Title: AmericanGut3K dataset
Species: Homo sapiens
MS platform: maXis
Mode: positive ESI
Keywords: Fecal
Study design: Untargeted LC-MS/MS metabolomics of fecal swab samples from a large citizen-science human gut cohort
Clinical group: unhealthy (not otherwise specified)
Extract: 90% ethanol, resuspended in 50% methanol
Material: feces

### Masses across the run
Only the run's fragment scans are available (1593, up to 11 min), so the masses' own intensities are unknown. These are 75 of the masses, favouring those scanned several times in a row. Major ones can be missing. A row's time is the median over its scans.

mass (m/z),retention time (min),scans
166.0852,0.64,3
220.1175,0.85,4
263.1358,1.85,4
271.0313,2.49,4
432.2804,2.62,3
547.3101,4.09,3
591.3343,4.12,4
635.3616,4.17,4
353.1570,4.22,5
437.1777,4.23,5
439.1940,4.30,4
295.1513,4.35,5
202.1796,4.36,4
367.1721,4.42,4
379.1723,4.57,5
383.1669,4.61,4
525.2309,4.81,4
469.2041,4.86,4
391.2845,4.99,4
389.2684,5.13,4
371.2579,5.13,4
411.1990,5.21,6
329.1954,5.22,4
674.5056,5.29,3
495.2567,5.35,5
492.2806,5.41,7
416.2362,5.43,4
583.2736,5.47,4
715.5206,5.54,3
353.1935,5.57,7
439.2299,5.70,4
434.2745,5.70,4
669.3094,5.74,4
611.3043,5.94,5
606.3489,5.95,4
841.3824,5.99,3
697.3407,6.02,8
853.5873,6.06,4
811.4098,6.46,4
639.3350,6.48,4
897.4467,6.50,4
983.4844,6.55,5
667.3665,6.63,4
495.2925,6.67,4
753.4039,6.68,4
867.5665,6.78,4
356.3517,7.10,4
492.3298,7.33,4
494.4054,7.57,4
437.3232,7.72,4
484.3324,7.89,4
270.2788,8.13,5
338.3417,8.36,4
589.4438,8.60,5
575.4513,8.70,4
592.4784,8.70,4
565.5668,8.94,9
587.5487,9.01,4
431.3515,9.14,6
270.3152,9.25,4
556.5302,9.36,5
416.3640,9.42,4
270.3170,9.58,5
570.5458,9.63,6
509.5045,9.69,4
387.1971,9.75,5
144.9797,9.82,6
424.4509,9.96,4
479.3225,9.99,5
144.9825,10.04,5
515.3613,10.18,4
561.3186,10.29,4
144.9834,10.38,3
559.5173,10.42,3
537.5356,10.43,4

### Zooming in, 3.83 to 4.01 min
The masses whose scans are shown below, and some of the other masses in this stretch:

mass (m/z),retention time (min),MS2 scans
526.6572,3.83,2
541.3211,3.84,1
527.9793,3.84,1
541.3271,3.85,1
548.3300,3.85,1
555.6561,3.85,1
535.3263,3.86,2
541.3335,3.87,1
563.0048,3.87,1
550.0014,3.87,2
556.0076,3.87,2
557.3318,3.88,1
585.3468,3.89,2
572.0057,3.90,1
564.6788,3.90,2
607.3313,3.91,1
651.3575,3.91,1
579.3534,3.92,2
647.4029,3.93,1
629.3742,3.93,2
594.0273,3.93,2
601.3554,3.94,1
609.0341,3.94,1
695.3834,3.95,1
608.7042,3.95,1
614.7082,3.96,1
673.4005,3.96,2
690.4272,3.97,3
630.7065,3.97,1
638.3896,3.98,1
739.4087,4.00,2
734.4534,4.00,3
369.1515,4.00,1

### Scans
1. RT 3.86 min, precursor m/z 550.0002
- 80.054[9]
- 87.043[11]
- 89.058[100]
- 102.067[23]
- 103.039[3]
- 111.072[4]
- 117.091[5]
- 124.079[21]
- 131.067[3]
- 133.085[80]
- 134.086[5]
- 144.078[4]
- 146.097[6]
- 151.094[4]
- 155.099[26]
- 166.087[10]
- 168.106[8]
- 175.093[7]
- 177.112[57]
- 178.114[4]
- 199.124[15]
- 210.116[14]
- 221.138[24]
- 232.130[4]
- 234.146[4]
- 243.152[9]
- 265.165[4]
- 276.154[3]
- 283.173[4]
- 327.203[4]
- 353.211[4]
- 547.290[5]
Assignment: By mass alone: 146.097 C10H12N+, 87.043 C4H7O2+.

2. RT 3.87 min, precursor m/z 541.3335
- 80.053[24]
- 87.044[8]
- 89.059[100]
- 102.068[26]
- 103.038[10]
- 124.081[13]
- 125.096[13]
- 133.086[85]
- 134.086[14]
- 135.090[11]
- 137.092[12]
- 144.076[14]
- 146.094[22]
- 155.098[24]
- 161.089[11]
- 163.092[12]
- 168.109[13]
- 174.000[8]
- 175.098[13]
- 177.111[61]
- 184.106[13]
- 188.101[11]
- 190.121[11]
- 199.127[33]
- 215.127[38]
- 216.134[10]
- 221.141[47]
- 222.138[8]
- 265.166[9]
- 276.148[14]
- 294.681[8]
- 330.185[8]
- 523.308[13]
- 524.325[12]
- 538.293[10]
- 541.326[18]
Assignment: Best ion formula, uncertain: C27H50NaO9+. The call may need more than this one scan.
Peaks: 87.044: C4H7O2+; 89.059: C4H9O2+; 125.096: C8H13O+; 133.086: C6H13O3+; 215.127: C11H19O4+
Structure candidates for C27H50O9 [M+Na]+, most likely first: 0.09 CCCCCCCCC(CC(=O)O)OC(=O)CC(CCCCCCC)OC1OC(C)C(O)C(O)C1O (in silico); 0.03 CCCCCCCC(CC(=O)OC)OC(=O)CC(CCCCCCC)OC1OC(C)C(O)C(O)C1O (in silico); 0.88 none of these

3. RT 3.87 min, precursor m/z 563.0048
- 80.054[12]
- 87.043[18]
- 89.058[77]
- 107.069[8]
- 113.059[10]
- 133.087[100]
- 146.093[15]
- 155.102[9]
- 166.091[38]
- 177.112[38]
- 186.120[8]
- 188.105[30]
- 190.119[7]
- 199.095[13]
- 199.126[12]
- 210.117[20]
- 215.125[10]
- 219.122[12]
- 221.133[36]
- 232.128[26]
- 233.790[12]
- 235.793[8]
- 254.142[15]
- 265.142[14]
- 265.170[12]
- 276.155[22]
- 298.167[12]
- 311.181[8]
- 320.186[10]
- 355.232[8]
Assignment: By mass alone: 133.087 C6H13O3+, 107.069 C4H11O3+, 89.058 C4H9O2+, 87.043 C4H7O2+.

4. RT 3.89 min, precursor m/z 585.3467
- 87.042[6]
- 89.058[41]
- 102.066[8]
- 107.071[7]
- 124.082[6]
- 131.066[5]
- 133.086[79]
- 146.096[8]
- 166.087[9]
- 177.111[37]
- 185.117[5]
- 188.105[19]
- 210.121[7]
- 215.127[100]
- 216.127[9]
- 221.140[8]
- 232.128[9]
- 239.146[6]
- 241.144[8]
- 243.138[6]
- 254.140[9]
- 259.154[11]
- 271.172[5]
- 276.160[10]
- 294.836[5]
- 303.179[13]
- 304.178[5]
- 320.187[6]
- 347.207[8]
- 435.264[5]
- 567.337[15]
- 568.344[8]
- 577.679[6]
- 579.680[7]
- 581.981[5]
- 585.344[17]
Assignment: Likely formula C27H52O13 ([M+H]+, ion C27H53O13+).
Peaks: 107.071: C4H11O3+; 133.086: C6H13O3+; 185.117: C10H17O3+; 215.127: C11H19O4+; 241.144: C13H21O4+; 243.138: C16H19O2+; 259.154: C13H23O5+; 303.179: C15H27O6+; 347.207: C17H31O7+; 567.337: C27H51O12+ (loss of H2O); 585.344: C27H53O13+ (precursor)
Structure candidates for C27H52O13 [M+H]+, most likely first: 0.10 O=C(O)CCCCCCCC(=O)OCCOCCOCCOCCOCCOCCOCCOCCOCCO (in silico); 0.06 C#CCOCCOCCOCCOCCOCCOCCOCCOCCOCCOCCOCCOCCO; 0.84 none of these

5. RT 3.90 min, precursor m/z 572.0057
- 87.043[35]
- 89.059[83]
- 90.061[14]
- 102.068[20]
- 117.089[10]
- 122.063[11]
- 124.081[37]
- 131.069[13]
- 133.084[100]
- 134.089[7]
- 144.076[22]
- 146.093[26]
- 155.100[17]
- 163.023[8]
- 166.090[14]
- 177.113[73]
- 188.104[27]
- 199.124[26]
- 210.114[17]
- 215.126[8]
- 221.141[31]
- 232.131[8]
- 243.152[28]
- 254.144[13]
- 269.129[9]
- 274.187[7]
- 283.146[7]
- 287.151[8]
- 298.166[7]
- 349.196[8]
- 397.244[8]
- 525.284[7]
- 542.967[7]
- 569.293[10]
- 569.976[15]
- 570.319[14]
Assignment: By mass alone: 144.076 C5H10N3O2+, 89.059 C4H9O2+.

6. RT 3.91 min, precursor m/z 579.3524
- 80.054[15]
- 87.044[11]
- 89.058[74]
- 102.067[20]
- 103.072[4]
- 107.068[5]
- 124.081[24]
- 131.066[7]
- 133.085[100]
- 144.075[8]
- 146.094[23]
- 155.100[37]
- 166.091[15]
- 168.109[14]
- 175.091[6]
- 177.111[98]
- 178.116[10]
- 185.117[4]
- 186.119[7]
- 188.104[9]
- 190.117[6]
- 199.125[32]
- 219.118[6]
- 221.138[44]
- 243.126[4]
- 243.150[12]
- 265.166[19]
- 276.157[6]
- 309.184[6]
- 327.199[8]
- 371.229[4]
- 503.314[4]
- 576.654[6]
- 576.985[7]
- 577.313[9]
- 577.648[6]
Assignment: Best ion formula, uncertain: C32H51O9+. This scan alone may not settle the call.
Peaks: 87.044: C4H7O2+; 185.117: C10H17O3+; 265.166: C12H25O6+; 309.184: C21H25O2+; 327.199: C14H31O8+; 371.229: C16H35O9+

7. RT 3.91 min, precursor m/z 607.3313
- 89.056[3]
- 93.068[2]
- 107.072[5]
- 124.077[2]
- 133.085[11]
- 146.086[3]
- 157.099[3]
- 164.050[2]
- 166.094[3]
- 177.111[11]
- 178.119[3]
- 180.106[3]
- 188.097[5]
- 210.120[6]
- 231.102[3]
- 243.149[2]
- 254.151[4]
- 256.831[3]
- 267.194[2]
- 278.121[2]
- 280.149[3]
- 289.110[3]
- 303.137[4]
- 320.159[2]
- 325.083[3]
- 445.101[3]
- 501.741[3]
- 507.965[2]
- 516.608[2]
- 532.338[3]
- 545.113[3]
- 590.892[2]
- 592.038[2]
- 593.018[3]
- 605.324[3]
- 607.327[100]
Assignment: Comes out with scan 4, and together they fit one molecule, C27H52O13, as [M+H]+ there and [M+Na]+ here. From this scan alone: Best ion formula, uncertain: C29H51O13+. This scan alone may not settle the call.

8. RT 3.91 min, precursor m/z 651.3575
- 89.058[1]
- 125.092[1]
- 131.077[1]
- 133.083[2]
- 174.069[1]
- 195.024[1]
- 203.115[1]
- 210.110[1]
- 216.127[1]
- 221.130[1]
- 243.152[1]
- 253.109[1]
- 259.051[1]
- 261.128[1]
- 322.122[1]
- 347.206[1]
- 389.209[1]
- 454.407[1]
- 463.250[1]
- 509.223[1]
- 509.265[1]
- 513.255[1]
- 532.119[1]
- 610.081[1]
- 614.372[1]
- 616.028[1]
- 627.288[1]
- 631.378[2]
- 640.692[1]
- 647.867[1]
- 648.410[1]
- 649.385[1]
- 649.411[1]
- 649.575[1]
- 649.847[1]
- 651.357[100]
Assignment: Best ion formula, uncertain: C29H56NaO14+. This ion alone may not settle the call.

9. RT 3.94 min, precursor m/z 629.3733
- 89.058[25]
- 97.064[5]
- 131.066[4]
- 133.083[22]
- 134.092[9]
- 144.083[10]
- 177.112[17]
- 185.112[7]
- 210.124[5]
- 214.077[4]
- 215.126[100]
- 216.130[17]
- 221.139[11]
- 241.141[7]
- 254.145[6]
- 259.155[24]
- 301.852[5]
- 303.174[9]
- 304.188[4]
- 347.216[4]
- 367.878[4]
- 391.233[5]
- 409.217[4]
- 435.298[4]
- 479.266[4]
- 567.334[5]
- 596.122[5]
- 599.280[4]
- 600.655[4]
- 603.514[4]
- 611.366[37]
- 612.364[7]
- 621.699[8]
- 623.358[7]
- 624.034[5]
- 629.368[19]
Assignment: Likely formula C29H56O14 ([M+H]+, ion C29H57O14+). This scan alone may not settle the call.
Peaks: 97.064: C6H9O+; 215.126: C11H19O4+; 221.139: C10H21O5+; 259.155: C13H23O5+; 303.174: C22H23O+; 391.233: C19H35O8+; 567.334: C27H51O12+ (loss of C2H6O2); 629.368: C29H57O14+ (precursor)
Structure candidates for C29H56O14 [M+H]+, most likely first: 0.35 C#CCOCCOCCOCCOCCOCCOCCOCCOCCOCCOCCOCCOCCOCCO; 0.65 none of these

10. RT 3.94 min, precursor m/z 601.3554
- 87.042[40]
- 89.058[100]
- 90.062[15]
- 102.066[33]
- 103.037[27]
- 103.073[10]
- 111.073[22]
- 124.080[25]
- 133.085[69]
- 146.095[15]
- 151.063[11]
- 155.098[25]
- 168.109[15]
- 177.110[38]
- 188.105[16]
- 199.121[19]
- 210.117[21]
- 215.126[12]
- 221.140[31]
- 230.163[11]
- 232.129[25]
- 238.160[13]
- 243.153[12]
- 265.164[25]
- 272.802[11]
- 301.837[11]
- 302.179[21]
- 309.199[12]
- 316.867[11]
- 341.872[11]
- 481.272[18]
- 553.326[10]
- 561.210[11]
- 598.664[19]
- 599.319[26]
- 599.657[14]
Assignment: Best ion formula, uncertain: C30H53N2O8S+. This scan alone may not settle the call.

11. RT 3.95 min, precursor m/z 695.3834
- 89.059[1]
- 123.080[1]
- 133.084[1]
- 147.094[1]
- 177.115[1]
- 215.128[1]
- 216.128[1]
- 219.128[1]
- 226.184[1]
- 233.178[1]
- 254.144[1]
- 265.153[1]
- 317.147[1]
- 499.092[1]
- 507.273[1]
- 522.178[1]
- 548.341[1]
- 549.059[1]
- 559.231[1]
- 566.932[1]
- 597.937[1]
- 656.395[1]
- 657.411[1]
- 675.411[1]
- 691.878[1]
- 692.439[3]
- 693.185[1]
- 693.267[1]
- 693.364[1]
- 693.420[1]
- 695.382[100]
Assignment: Best ion formula, uncertain: C31H60NaO15+. This ion alone may not settle the call.

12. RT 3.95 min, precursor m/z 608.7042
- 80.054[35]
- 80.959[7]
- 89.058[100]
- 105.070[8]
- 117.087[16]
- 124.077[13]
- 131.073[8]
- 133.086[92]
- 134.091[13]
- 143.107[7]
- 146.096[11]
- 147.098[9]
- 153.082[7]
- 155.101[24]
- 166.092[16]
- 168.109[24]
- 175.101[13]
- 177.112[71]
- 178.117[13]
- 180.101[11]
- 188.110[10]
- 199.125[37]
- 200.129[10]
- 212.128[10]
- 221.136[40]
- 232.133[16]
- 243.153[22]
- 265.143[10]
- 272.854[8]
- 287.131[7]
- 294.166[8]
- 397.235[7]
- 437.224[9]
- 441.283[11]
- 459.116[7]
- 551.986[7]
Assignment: By mass alone: 146.096 C10H12N+, 143.107 C8H15O2+, 105.070 C8H9+.

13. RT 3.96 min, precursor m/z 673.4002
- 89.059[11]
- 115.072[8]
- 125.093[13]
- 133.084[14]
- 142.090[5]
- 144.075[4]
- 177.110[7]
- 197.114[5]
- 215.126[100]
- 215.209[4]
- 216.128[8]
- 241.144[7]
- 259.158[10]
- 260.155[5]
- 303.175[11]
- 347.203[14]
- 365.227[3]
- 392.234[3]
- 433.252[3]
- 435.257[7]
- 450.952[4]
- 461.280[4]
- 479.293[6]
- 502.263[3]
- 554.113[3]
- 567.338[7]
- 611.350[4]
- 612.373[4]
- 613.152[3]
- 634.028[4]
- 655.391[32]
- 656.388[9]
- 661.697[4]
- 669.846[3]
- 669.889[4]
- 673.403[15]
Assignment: Best ion formula, uncertain: C31H61O15+. This scan alone may not settle the call.
Peaks: 89.059: C4H9O2+; 215.126: C11H19O4+; 241.144: C13H21O4+; 303.175: C22H23O+; 435.257: C21H39O9+; 567.338: C27H51O12+ (loss of C4H10O3); 655.391: C31H59O14+ (loss of H2O); 673.403: C31H61O15+ (precursor)

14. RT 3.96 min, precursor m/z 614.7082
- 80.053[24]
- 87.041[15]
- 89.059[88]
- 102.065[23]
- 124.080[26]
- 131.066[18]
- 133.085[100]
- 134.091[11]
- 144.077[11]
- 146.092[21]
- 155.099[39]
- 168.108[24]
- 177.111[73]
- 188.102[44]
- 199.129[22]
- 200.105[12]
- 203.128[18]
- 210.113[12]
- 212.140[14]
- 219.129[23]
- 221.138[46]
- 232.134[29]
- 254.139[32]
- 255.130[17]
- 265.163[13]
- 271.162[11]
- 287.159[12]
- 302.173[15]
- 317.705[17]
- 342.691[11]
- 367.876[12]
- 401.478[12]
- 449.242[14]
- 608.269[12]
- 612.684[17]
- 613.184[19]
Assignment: By mass alone: 102.065 C3H8N3O+, 89.059 C4H9O2+.

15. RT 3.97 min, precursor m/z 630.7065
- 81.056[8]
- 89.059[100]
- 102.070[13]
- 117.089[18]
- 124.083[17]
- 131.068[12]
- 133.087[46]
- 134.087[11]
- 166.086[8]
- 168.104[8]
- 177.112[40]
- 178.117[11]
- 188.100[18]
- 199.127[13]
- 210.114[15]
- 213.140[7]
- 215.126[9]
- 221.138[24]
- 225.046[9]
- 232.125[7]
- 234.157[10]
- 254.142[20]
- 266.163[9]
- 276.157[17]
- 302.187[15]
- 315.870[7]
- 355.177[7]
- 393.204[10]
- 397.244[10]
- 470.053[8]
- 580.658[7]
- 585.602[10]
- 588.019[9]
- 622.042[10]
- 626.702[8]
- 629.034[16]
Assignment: By mass alone: 133.087 C6H13O3+, 89.059 C4H9O2+.

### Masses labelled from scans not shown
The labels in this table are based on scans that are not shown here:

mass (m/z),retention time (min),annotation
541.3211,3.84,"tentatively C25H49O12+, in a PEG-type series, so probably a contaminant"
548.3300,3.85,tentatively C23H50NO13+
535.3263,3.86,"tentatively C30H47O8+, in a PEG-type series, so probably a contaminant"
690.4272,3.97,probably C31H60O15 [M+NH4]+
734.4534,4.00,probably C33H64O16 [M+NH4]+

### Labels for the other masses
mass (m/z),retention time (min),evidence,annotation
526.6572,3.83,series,"probably an ethoxylated polymer, one of a series 44.026 Da apart in neutral mass"
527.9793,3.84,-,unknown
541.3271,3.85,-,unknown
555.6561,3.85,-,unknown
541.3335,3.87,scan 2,"tentatively C27H50NaO9+, in a PEG-type series, so probably a contaminant"
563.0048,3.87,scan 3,unknown
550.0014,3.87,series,"probably an ethoxylated polymer, one of a series 44.026 Da apart in neutral mass"
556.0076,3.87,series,"probably an ethoxylated polymer, one of a series 44.026 Da apart in neutral mass"
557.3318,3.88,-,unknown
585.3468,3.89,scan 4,"probably C27H52O13 [M+H]+, in a PEG-type series, so probably a contaminant"
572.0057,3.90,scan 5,unknown
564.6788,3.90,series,"probably an ethoxylated polymer, one of a series 44.026 Da apart in neutral mass"
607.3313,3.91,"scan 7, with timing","tentatively C29H51O13+, though it may just be [M+Na]+ of the molecule that gives 585.3468 (C27H52O13)"
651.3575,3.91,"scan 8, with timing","probably [M+Na]+ of the molecule that gives 629.3742 (C29H56O14), in a PEG-type series, so probably a contaminant"
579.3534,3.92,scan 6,"tentatively C32H51O9+, in a PEG-type series, so probably a contaminant"
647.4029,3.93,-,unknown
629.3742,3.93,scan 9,"probably C29H56O14 [M+H]+, in a PEG-type series, so probably a contaminant"
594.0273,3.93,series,"probably an ethoxylated polymer, one of a series 44.026 Da apart in neutral mass"
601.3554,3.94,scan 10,tentatively C30H53N2O8S+
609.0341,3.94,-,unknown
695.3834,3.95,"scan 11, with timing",probably [M+Na]+ of the molecule that gives 690.4272 (C31H60O15)
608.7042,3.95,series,"probably an ethoxylated polymer, one of a series 44.026 Da apart in neutral mass"
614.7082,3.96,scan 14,unknown
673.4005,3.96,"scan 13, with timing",probably [M+H]+ of the molecule that gives 690.4272 (C31H60O15)
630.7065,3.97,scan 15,unknown
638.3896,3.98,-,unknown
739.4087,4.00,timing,probably [M+Na]+ of the molecule that gives 734.4534 (C33H64O16)
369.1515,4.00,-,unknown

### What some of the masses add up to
- At 3.93 min, 2 masses probably come from one molecule, C29H56O14, in a PEG-type series, so probably a contaminant: 629.3742 [M+H]+ and 651.3575 [M+Na]+.
- At 3.97 min, 3 masses probably come from one molecule, C31H60O15: 690.4272 [M+NH4]+, 673.4005 [M+H]+ and 695.3834 [M+Na]+.
- At 4.00 min, 2 masses probably come from one molecule, C33H64O16: 734.4534 [M+NH4]+ and 739.4087 [M+Na]+.